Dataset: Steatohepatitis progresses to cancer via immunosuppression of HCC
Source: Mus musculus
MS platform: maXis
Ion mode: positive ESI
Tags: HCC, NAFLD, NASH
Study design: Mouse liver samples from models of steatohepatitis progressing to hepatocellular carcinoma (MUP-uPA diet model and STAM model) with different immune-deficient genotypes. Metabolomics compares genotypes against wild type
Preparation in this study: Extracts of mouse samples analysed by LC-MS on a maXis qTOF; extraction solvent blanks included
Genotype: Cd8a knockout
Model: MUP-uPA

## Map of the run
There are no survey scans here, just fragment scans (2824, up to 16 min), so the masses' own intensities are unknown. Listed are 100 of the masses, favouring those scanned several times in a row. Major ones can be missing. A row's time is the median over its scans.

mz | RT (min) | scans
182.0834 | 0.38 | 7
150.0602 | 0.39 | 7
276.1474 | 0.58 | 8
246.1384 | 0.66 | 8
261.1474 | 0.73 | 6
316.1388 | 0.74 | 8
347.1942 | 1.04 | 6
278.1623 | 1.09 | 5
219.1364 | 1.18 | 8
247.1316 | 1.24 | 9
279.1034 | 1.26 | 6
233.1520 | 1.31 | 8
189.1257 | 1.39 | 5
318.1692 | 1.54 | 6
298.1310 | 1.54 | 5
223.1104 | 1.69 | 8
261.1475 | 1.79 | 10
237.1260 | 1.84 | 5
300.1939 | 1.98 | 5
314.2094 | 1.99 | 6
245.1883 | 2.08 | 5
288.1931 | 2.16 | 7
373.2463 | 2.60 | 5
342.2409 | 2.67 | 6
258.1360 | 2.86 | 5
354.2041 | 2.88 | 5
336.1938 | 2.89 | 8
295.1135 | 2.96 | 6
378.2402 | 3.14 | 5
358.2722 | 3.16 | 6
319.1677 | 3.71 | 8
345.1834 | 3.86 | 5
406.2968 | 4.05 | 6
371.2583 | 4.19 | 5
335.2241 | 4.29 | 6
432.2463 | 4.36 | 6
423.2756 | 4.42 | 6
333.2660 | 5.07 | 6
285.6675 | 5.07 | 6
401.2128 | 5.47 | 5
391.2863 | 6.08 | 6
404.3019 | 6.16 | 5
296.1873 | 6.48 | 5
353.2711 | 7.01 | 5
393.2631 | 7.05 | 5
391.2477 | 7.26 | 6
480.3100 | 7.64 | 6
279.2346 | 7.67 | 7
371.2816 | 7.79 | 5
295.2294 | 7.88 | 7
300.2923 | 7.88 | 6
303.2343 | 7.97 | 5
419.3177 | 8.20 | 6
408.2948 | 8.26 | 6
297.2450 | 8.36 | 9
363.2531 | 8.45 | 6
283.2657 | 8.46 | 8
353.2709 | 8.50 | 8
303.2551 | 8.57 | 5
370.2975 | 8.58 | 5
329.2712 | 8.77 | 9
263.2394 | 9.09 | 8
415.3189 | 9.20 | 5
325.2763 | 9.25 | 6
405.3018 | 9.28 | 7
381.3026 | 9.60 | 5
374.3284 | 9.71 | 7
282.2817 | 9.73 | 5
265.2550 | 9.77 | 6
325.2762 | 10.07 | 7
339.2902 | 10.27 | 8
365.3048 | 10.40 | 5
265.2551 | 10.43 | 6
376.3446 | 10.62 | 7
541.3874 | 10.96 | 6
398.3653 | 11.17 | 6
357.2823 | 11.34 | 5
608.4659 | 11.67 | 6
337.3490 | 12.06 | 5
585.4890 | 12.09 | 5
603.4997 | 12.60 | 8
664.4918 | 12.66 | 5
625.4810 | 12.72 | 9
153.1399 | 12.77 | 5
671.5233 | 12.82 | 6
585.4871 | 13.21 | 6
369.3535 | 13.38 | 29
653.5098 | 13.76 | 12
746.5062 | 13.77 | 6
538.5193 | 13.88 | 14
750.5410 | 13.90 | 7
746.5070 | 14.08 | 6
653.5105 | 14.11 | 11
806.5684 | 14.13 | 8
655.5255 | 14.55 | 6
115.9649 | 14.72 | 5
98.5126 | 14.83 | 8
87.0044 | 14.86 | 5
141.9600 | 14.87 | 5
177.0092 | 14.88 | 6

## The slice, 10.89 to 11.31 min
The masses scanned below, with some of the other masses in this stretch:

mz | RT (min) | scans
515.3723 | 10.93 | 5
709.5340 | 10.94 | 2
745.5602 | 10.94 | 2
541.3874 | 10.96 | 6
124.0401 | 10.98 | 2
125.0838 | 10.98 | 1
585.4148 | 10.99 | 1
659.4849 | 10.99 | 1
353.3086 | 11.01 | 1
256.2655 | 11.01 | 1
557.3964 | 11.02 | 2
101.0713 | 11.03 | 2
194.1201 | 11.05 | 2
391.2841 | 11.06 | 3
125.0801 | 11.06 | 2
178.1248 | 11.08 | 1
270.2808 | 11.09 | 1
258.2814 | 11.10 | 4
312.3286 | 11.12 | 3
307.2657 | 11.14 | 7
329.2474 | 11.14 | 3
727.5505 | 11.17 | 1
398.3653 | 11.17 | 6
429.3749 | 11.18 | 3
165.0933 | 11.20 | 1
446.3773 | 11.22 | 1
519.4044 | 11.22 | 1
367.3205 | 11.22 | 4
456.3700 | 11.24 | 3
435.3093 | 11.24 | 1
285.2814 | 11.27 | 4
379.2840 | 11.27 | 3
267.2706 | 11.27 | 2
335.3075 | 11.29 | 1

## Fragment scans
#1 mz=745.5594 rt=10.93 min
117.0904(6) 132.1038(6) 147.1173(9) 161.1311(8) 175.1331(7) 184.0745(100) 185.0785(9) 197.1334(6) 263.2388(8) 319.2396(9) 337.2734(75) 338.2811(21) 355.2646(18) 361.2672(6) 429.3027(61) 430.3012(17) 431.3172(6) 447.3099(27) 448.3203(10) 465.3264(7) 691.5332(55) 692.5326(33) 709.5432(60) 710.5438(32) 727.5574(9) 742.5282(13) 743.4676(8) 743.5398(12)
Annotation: Neutral losses: 2 H2O to 709.5432, 3 H2O to 691.5332.

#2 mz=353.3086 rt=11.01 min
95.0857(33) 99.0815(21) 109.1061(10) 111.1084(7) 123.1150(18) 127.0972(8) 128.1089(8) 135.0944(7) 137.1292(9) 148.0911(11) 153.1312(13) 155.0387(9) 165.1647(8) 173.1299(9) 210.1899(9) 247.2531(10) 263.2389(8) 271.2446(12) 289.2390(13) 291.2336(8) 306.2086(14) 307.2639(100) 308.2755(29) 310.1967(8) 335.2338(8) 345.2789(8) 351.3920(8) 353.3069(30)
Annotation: Ranked ion formulas (unconfirmed): C22H41O3+, score 0.51. Assuming C22H41O3+: fragments: 307.2639 C20H35O2+, 291.2336 C19H31O2+, 271.2446 C20H31+, 263.2389 C18H31O+, 165.1647 C12H21+, 99.0815 C6H11O+, 95.0857 C7H11+.

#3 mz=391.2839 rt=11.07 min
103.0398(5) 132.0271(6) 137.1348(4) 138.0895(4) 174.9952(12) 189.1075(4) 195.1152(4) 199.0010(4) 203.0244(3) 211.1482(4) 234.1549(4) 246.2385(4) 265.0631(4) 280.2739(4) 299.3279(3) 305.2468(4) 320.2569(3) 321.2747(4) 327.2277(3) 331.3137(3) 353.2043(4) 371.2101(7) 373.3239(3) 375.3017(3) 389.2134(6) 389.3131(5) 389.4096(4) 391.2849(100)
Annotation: Ion formula probably C22H40NaO4+. This ion alone may not settle the call.

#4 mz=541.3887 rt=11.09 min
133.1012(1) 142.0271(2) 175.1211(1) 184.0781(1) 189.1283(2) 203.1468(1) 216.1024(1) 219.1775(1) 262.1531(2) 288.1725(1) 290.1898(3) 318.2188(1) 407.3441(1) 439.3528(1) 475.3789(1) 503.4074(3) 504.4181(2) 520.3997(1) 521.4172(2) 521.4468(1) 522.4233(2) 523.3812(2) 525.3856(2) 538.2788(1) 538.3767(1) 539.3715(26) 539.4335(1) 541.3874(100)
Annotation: Ranked ion formulas (unconfirmed): C29H53N2O7+, score 0.32.

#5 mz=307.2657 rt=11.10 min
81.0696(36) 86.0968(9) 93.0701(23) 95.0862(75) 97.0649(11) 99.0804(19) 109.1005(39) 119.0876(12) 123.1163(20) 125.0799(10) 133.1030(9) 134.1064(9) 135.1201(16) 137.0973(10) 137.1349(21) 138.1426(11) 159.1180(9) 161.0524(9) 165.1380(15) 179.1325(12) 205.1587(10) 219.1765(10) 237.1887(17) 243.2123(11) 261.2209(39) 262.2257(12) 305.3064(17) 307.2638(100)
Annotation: Low-mass fragments fit 137.1349 C10H17+, 133.1030 C10H13+, 95.0862 C7H11+, 86.0968 C5H12N+.

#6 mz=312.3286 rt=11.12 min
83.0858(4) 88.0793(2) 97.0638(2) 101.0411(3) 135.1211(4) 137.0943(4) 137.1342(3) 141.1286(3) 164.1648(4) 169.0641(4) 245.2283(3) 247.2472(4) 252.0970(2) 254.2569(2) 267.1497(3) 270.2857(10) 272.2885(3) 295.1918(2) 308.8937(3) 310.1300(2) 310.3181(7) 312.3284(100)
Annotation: Ion formula probably C20H42NO+. A better scan would help confirm this.

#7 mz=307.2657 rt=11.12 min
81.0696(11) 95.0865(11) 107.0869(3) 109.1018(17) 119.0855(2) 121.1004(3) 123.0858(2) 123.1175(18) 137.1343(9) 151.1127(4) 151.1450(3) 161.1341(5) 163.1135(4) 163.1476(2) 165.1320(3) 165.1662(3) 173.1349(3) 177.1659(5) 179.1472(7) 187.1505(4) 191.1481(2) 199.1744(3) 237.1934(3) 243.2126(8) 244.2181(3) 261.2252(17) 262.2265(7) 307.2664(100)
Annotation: C20H35O2+; most likely C20H34O2 as [M+H]+. No structure assigned. Class: Fatty Acyls.
Peak formulas, by exact mass: 307.2664: precursor; 261.2252: C18H29O+ loss of C2H6O; 243.2126: C18H27+; 177.1659: C13H21+; 165.1662: C12H21+; 163.1135: C11H15O+; 161.1341: C12H17+; 151.1127: C10H15O+; 137.1343: C10H17+; 123.1175: C9H15+; 119.0855: C9H11+; 109.1018: C8H13+; 107.0869: C8H11+; 95.0865: C7H11+; 81.0696: C6H9+

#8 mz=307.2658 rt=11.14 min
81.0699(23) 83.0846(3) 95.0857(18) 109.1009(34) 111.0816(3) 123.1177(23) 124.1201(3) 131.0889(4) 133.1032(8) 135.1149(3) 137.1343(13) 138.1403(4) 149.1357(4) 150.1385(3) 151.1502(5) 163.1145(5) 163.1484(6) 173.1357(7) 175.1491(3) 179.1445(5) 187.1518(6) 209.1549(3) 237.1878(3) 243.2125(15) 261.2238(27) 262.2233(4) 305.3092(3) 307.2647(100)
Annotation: Likely the lipid FA 18:3 ethyl ester (C20H34O2, [M+H]+).
Peak formulas, by exact mass: 307.2647: precursor; 261.2238: C18H29O+ loss of C2H6O; 243.2125: C18H27+; 237.1878: C15H25O2+ loss of C5H10; 209.1549: C13H21O2+ loss of C7H14; 179.1445: C12H19O+; 175.1491: C13H19+; 163.1484: C12H19+; 151.1502: C11H19+; 137.1343: C10H17+; 133.1032: C10H13+; 123.1177: C9H15+; 111.0816: C7H11O+; 109.1009: C8H13+; 95.0857: C7H11+; 81.0699: C6H9+

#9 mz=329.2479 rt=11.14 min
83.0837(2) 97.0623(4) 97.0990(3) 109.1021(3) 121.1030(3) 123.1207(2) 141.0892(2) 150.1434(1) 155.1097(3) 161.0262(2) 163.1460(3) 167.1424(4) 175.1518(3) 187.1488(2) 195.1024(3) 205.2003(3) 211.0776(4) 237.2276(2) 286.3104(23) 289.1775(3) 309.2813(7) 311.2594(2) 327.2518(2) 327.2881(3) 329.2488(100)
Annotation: Ion formula probably C20H34NaO2+. This ion alone may not settle the call.

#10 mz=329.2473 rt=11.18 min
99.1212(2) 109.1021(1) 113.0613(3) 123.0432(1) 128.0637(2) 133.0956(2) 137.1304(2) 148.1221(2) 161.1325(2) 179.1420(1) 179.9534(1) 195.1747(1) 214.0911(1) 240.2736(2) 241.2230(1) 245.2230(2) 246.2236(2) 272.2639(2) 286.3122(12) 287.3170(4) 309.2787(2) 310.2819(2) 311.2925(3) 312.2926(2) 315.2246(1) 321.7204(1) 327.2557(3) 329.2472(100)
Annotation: Composition C20H34NaO2+; not identified further. This ion alone may not settle the call.

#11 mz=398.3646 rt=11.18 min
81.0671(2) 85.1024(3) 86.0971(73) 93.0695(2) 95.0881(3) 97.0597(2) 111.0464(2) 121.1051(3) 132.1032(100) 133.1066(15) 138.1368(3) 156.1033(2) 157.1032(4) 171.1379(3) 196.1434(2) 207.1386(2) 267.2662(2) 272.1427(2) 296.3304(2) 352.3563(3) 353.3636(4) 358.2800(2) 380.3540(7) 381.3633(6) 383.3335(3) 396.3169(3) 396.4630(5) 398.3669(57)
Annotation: Level 3: C24H47NO3 | [M+H]+ | CCCCCCCCCCCCCCCCCC(=O)NC(CC(C)C)C(=O)O or isomer Chain isomers are possible.
Peak formulas, by exact mass: 398.3669: precursor; 132.1032: C6H14NO2+; 86.0971: C5H12N+; 85.1024: C6H13+

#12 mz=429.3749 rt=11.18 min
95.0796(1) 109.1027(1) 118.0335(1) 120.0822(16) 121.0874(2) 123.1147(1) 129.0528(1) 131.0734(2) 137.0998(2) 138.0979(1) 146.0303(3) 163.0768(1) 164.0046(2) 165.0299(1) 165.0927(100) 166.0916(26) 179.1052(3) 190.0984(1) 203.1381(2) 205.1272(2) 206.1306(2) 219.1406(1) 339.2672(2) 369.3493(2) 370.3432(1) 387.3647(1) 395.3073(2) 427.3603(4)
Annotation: Low-mass fragments fit 120.0822 C8H10N+. Commonly read as 120.0822 (phenylalanine immonium), though other structures fit. Ranked ion formulas (unconfirmed): C29H49O2+, score 0.17.

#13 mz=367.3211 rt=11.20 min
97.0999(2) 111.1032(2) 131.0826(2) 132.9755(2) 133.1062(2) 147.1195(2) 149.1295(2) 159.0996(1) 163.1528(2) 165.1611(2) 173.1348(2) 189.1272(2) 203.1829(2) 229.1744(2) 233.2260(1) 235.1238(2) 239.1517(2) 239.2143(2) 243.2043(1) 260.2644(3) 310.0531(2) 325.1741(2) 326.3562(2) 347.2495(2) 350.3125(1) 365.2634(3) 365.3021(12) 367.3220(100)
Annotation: Ion formula probably C21H44NaO3+. A better scan would help confirm this.

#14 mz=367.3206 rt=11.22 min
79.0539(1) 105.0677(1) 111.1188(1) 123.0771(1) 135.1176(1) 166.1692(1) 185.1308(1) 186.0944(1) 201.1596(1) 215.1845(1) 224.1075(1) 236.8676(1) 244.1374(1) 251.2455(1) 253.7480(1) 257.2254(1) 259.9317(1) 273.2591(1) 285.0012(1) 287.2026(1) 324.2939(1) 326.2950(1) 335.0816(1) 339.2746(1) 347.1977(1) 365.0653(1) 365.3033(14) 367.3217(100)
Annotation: Ion formula probably C21H44NaO3+. A better scan would help confirm this.

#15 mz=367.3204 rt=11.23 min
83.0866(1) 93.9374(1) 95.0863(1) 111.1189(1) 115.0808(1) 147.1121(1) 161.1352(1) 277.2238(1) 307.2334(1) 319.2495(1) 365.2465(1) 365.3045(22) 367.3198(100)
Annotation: Ion formula probably C21H44NaO3+. A better scan would help confirm this.

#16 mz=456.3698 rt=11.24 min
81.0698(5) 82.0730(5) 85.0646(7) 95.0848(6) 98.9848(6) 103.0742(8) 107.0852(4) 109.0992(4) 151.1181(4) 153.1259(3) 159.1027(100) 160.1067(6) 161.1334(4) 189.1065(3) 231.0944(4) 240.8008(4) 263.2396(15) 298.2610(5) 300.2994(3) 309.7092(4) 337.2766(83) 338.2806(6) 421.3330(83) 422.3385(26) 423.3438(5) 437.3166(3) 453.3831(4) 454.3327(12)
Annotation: Ion formula probably C26H50NO5+.
Peak formulas, by exact mass: 421.3330: C26H45O4+ loss of H2O + NH3; 337.2766: C21H37O3+; 263.2396: C18H31O+; 161.1334: C12H17+; 159.1027: C8H15O3+; 95.0848: C7H11+; 85.0646: C5H9O+; 81.0698: C6H9+

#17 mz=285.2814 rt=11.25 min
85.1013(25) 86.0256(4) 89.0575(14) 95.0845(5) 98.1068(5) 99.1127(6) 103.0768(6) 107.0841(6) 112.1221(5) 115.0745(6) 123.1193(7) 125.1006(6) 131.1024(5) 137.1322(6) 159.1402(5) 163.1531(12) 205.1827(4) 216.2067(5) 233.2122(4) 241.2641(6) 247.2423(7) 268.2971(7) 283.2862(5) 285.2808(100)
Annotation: Tentatively the lipid FA 18:0 (C18H36O2, [M+H]+).

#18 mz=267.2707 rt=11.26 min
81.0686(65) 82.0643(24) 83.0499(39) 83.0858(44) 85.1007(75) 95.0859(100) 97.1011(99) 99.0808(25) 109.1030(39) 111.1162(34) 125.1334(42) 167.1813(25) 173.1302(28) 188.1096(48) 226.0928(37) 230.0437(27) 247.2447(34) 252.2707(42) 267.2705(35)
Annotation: Composition C18H35O+; not identified further.
Peak formulas, by exact mass: 267.2705: precursor; 167.1813: C12H23+; 125.1334: C9H17+; 111.1162: C8H15+; 109.1030: C8H13+; 99.0808: C6H11O+; 97.1011: C7H13+; 95.0859: C7H11+; 85.1007: C6H13+; 83.0858: C6H11+; 83.0499: C5H7O+

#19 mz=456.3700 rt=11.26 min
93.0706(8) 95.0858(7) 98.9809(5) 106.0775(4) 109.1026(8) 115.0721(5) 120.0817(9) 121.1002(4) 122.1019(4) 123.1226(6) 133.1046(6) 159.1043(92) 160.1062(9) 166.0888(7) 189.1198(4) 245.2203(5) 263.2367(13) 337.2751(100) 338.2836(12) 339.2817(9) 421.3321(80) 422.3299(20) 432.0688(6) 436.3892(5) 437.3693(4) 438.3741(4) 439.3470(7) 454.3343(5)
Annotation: Ion formula probably C26H50NO5+. Class: Glycerolipids.
Peak formulas, by exact mass: 439.3470: C26H47O5+ loss of NH3; 422.3299: C25H44NO4+; 421.3321: C26H45O4+ loss of H2O + NH3; 337.2751: C21H37O3+; 263.2367: C18H31O+; 166.0888: C9H12NO2+; 109.1026: C8H13+; 95.0858: C7H11+; 93.0706: C7H9+

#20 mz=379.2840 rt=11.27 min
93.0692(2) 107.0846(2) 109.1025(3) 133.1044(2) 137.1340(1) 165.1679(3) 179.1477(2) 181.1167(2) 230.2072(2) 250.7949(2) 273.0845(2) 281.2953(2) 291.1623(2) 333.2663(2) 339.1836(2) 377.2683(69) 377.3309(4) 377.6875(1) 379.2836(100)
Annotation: Ion formula probably C21H40NaO4+. This ion alone may not settle the call.

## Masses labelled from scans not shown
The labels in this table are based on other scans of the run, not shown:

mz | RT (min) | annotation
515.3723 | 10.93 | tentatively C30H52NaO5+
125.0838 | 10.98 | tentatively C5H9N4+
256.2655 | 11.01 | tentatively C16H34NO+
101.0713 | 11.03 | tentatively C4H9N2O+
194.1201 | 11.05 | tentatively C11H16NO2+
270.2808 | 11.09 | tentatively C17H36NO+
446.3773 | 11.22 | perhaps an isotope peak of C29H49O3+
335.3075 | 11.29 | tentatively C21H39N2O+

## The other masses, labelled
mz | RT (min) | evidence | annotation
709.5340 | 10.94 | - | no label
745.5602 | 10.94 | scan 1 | no label
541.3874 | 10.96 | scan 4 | no label
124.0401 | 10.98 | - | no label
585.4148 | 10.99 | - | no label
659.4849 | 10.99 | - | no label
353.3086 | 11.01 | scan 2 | no label
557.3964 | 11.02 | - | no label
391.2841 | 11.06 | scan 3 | tentatively C22H40NaO4+
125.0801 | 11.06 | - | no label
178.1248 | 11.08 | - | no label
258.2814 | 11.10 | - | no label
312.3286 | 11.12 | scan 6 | tentatively C20H42NO+
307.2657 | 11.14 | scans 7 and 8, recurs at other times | likely FA 18:3 ethyl ester, C20H34O2 [M+H]+ (perhaps background, or a peak's tail)
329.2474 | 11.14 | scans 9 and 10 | tentatively C20H34NaO2+
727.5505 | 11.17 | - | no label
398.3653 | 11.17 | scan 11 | tentatively CCCCCCCCCCCCCCCCCC(=O)NC(CC(C)C)C(=O)O or an isomer, C24H47NO3 [M+H]+
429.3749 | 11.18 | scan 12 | no label
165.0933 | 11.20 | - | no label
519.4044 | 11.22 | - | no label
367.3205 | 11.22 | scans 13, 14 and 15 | tentatively C21H44NaO3+
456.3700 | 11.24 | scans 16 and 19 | tentatively C26H50NO5+
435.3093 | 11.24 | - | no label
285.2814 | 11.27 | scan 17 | tentatively FA 18:0, C18H36O2 [M+H]+
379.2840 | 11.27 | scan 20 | tentatively C21H40NaO4+
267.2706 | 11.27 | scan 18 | C18H35O+